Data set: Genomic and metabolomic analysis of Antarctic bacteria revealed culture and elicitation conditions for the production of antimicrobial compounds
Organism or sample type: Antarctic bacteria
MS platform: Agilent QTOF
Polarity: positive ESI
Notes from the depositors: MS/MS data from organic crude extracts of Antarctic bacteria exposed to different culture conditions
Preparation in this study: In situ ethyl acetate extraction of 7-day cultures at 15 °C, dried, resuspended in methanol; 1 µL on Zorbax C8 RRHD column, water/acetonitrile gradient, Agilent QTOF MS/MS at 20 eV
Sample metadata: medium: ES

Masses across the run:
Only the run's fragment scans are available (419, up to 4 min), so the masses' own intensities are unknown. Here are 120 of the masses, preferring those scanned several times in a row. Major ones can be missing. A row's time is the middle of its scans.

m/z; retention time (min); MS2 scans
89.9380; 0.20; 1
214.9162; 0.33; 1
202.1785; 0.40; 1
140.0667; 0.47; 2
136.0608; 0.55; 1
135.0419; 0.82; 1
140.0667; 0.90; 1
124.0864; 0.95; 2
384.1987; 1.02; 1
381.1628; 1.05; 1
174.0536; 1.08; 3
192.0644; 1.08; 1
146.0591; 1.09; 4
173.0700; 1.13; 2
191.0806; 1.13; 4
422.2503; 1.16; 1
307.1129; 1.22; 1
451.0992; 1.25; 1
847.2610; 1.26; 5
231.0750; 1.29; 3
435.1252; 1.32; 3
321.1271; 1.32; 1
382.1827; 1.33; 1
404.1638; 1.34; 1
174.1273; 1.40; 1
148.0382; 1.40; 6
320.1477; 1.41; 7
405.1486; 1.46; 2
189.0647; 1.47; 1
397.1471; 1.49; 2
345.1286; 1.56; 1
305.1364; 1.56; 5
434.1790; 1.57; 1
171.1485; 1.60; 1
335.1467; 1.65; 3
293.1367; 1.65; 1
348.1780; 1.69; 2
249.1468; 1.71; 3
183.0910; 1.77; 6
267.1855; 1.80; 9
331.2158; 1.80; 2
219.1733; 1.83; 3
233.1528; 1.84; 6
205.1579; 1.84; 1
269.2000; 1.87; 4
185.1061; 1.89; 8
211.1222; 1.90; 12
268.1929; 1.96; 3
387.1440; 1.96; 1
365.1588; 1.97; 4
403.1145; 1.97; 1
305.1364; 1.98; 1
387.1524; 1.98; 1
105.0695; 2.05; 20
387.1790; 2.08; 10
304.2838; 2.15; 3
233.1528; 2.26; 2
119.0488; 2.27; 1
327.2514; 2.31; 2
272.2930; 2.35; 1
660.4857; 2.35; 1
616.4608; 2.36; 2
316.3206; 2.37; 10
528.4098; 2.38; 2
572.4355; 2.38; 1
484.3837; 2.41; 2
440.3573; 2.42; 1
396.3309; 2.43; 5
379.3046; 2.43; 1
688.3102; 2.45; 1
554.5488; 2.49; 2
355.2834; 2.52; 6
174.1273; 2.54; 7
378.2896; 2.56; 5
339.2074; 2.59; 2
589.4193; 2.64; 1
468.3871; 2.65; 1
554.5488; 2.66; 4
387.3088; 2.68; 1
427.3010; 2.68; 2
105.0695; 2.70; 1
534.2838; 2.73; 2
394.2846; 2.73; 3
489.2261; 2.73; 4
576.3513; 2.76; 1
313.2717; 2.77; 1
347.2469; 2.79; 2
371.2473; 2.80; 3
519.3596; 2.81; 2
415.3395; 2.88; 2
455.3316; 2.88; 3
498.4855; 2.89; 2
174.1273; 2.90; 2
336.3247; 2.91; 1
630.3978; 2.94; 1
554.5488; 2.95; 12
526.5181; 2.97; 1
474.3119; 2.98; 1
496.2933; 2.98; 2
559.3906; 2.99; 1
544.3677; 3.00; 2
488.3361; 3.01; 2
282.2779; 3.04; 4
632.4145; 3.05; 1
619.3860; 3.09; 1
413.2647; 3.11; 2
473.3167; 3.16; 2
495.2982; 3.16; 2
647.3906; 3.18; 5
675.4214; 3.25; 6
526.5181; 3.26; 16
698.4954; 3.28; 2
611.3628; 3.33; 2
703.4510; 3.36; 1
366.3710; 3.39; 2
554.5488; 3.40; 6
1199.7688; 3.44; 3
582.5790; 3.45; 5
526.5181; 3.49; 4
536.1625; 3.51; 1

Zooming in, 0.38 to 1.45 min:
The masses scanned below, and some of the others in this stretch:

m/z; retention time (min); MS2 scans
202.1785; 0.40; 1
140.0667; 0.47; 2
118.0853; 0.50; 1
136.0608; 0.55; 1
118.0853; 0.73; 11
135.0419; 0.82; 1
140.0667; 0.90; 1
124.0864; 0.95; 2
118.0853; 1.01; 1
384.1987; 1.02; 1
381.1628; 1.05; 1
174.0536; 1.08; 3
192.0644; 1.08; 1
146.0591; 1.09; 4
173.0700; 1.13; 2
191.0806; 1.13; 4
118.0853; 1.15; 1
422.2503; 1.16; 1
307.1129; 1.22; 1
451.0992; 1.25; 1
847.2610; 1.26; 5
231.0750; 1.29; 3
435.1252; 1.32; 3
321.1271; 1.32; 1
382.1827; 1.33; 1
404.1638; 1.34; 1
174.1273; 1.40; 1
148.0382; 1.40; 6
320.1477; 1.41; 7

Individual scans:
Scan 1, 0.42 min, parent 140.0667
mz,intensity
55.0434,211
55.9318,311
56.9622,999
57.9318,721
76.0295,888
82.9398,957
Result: Likely inorganic or metal-containing ion. A better scan would help confirm this. Estimated probability 0.73.

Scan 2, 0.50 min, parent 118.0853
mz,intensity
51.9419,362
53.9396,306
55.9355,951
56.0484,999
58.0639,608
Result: Composition C5H12NO2+; not identified further. Much of the strong signal is not assigned to this ion.

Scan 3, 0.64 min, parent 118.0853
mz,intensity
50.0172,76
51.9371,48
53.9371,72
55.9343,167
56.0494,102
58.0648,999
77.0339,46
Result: Composition C5H12NO2+; not identified further. A better scan would help confirm this. Estimated probability 0.97.
Peaks: 56.0494: C3H6N+ (loss of C2H6O2) | 58.0648: C3H8N+ (loss of C2H4O2)

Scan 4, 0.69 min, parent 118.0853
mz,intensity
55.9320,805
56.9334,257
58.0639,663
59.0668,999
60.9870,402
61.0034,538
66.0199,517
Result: Composition C5H12NO2+; not identified further. A better scan would help confirm this. Much of the strong signal is not assigned to this ion.

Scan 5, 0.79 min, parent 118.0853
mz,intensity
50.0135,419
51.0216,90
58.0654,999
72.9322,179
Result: Ion formula probably C5H12NO2+. Estimated probability 0.83.
Peaks: 51.0216: C4H3+ | 58.0654: C3H8N+ (loss of C2H4O2)

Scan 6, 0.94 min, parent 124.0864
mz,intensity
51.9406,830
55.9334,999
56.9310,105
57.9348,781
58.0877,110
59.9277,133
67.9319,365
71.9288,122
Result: Likely inorganic or metal-containing ion. Estimated probability 0.80.

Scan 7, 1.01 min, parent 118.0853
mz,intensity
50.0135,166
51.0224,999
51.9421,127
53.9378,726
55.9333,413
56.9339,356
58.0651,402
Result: Ion formula probably C5H12NO2+. Much of the strong signal is not assigned to this ion.

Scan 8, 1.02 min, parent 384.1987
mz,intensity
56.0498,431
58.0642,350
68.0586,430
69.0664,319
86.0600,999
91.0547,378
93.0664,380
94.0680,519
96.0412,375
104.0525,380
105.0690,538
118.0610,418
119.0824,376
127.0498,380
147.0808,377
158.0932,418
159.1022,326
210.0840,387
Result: Low-mass fragments fit 91.0547 C7H7+, 86.0600 C4H8NO+, 58.0642 C3H8N+, 56.0498 C3H6N+. No formula scored well. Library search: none.

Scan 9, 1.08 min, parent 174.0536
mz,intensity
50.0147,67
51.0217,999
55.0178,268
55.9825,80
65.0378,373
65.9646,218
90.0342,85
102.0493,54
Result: Ion formula probably C10H8NO2+. A better scan would help confirm this. Estimated probability 0.82.
Peaks: 51.0217: C4H3+ | 55.0178: C3H3O+ | 65.0378: C5H5+ | 90.0342: C6H4N+ (loss of C4H4O2)

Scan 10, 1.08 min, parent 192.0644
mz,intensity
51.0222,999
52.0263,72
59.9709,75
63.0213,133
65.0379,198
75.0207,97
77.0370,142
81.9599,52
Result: Composition C10H10NO3+; not identified further. Estimated probability 1.00.
Peaks: 51.0222: C4H3+ | 63.0213: C5H3+ | 65.0379: C5H5+ | 77.0370: C6H5+

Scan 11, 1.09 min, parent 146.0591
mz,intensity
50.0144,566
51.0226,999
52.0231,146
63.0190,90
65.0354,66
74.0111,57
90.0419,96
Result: Composition C9H8NO+; not identified further. Estimated probability 1.00.
Peaks: 51.0226: C4H3+ (loss of C5H5NO)

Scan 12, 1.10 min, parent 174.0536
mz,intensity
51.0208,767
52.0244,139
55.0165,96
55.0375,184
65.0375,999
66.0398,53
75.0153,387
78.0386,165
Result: Ion formula probably C10H8NO2+. A better scan would help confirm this. Much of the strong signal is not assigned to this ion.

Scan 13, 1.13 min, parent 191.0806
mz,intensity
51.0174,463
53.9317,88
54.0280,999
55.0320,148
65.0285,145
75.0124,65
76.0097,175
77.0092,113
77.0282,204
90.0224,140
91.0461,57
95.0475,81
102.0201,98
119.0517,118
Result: Composition C10H11N2O2+; not identified further. A better scan would help confirm this. Much of the strong signal is not assigned to this ion.

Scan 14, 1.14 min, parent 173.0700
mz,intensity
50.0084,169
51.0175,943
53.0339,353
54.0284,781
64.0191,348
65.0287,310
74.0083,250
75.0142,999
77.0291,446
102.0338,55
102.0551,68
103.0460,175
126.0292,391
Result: Composition C10H9N2O+; not identified further. A better scan would help confirm this. Much of the strong signal is not assigned to this ion.

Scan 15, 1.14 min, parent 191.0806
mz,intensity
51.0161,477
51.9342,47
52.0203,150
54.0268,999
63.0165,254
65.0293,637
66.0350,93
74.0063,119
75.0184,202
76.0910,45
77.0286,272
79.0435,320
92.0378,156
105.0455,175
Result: Composition C10H11N2O2+; not identified further. A better scan would help confirm this. Much of the strong signal is not assigned to this ion.

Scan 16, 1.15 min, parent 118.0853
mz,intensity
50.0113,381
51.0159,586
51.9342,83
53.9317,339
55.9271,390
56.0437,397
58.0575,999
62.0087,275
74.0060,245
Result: Ion formula probably C5H12NO2+. Much of the strong signal is not assigned to this ion.

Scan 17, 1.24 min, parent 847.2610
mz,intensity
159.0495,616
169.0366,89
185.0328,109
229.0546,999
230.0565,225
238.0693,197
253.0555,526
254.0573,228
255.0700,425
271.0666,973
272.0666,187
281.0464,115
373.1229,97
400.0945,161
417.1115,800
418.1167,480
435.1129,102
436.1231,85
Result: Ion formula probably C40H40N8NaO12+. Estimated probability 0.59.

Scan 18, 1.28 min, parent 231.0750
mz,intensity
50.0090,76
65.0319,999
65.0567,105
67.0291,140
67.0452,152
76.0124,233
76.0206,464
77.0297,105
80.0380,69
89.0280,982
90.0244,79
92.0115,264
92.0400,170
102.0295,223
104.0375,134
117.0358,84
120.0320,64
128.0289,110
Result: Ion formula probably C12H11N2O3+. A better scan would help confirm this. Much of the strong signal is not assigned to this ion.

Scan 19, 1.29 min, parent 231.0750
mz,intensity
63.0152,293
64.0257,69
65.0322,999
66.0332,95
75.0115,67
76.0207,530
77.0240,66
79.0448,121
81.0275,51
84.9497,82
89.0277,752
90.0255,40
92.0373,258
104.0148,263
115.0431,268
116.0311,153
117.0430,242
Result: Ion formula probably C12H11N2O3+. A better scan would help confirm this. Much of the strong signal is not assigned to this ion.

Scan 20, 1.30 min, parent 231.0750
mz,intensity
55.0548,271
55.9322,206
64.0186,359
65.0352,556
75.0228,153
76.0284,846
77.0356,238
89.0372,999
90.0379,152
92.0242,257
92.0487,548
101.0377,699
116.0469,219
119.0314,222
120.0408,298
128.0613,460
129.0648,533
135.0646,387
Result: Likely formula C12H10N2O3 ([M+H]+, ion C12H11N2O3+). A better scan would help confirm this. Estimated probability 0.73.
Peaks: 55.0548: C4H7+ | 64.0186: C4H2N+ | 89.0372: C7H5+ | 92.0487: C6H6N+ | 101.0377: C8H5+
Possible structures for C12H10N2O3 [M+H]+ (probability): N-[4-(2,5-dioxopyrrol-1-yl)phenyl]acetamide, CC(=O)Nc1ccc(N2C(=O)C=CC2=O)cc1: 0.11 | none of these: 0.89

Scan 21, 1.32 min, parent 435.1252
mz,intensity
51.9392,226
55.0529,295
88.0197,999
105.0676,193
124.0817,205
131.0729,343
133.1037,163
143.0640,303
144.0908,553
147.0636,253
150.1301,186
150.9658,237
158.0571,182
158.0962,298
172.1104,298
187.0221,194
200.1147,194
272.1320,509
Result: Low-mass fragments fit 158.0962 C11H12N+, 55.0529 C4H7+. No formula scored well. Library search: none.

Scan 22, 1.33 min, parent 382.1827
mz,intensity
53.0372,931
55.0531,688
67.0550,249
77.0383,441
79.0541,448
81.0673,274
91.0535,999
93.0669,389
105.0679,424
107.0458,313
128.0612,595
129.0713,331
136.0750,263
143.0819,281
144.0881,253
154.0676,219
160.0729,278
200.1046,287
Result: Low-mass fragments fit 79.0541 C6H7+, 67.0550 C5H7+, 55.0531 C4H7+. No formula scored well. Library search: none.

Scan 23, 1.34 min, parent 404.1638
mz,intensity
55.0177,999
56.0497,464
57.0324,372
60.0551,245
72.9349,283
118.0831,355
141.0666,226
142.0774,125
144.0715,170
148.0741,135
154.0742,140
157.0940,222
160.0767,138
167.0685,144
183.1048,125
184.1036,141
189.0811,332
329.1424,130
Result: Low-mass fragments fit 57.0324 C3H5O+, 56.0497 C3H6N+, 55.0177 C3H3O+. No formula scored well. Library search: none.

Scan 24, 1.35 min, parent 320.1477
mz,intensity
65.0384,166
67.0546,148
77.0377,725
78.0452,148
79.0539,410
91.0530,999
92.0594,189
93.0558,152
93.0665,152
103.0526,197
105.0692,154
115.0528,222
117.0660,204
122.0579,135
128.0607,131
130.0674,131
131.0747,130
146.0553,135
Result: Composition C17H22NO5+; not identified further. A better scan would help confirm this. Estimated probability 0.92.
Peaks: 65.0384: C5H5+ | 67.0546: C5H7+ | 77.0377: C6H5+ | 79.0539: C6H7+ | 91.0530: C7H7+ | 103.0526: C8H7+ | 105.0692: C8H9+ | 115.0528: C9H7+

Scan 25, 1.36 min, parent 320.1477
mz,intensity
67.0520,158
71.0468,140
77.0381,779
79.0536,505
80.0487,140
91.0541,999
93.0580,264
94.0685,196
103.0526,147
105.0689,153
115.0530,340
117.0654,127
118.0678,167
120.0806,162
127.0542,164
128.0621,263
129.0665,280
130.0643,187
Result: Likely formula C17H21NO5 ([M+H]+, ion C17H22NO5+). A better scan would help confirm this. Estimated probability 0.73.
Peaks: 77.0381: C6H5+ | 79.0536: C6H7+ | 80.0487: C5H6N+ | 91.0541: C7H7+ | 103.0526: C8H7+ | 105.0689: C8H9+ | 115.0530: C9H7+ | 120.0806: C8H10N+ | 127.0542: C10H7+ | 130.0643: C9H8N+

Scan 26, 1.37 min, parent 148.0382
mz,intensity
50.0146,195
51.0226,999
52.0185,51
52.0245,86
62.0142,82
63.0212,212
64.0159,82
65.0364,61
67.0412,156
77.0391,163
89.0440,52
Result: Composition C8H6NO2+; not identified further. Estimated probability 0.98.
Peaks: 51.0226: C4H3+ (loss of C4H3NO2) | 63.0212: C5H3+ (loss of C3H3NO2) | 77.0391: C6H5+ (loss of C2HNO2)

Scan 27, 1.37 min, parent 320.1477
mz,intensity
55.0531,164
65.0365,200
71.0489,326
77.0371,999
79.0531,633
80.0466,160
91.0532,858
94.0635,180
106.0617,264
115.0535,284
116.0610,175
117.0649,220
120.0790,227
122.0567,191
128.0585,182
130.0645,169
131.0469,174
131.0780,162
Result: Likely formula C17H21NO5 ([M+H]+, ion C17H22NO5+). Estimated probability 0.73.
Peaks: 55.0531: C4H7+ | 71.0489: C4H7O+ | 77.0371: C6H5+ | 79.0531: C6H7+ | 91.0532: C7H7+ | 94.0635: C6H8N+ | 115.0535: C9H7+ | 120.0790: C8H10N+ | 130.0645: C9H8N+

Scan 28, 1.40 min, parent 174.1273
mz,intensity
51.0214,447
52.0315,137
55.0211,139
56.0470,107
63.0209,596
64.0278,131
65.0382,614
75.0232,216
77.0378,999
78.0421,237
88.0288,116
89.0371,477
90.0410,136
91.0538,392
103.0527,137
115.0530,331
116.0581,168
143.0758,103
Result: Composition C12H16N+; not identified further. Estimated probability 1.00.
Peaks: 51.0214: C4H3+ | 65.0382: C5H5+ | 77.0378: C6H5+ (loss of C6H11N) | 89.0371: C7H5+ (loss of C5H11N) | 91.0538: C7H7+ (loss of C5H9N) | 103.0527: C8H7+ (loss of C4H9N) | 115.0530: C9H7+ (loss of C3H9N)

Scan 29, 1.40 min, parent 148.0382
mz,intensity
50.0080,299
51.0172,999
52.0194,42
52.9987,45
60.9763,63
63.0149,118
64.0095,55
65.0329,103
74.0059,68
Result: Ion formula probably C8H6NO2+. Much of the strong signal is not assigned to this ion.

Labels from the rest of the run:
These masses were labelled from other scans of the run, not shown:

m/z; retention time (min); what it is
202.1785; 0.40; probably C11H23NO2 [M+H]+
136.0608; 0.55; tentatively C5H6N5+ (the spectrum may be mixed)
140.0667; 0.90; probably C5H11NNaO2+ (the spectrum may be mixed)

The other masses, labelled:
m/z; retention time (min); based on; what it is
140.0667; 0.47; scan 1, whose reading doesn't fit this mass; no label
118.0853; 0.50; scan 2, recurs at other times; probably C5H12NO2+ (the spectrum may be mixed) (perhaps background, or a peak's tail)
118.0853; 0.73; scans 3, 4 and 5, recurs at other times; probably C5H12NO2+ (perhaps background, or a peak's tail)
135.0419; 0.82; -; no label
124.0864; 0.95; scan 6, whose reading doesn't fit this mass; no label
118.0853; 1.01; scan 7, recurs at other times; tentatively C5H12NO2+ (the spectrum may be mixed) (perhaps background, or a peak's tail)
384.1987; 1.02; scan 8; no label
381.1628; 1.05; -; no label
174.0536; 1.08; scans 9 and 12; tentatively C10H8NO2+
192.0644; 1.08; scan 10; C10H10NO3+
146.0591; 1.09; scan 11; C9H8NO+
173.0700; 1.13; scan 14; probably C10H9N2O+ (the spectrum may be mixed)
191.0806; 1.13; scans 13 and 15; probably C10H11N2O2+ (the spectrum may be mixed)
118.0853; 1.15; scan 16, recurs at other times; tentatively C5H12NO2+ (the spectrum may be mixed) (perhaps background, or a peak's tail)
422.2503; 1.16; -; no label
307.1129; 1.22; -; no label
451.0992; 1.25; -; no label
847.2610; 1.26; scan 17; tentatively C40H40N8NaO12+
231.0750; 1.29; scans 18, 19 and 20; probably C12H10N2O3 [M+H]+
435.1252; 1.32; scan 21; no label
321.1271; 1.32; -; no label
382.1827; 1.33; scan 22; no label
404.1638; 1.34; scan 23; no label
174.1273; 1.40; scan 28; C12H16N+
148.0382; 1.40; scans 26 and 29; C8H6NO2+
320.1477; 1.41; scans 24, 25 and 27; probably C17H21NO5 [M+H]+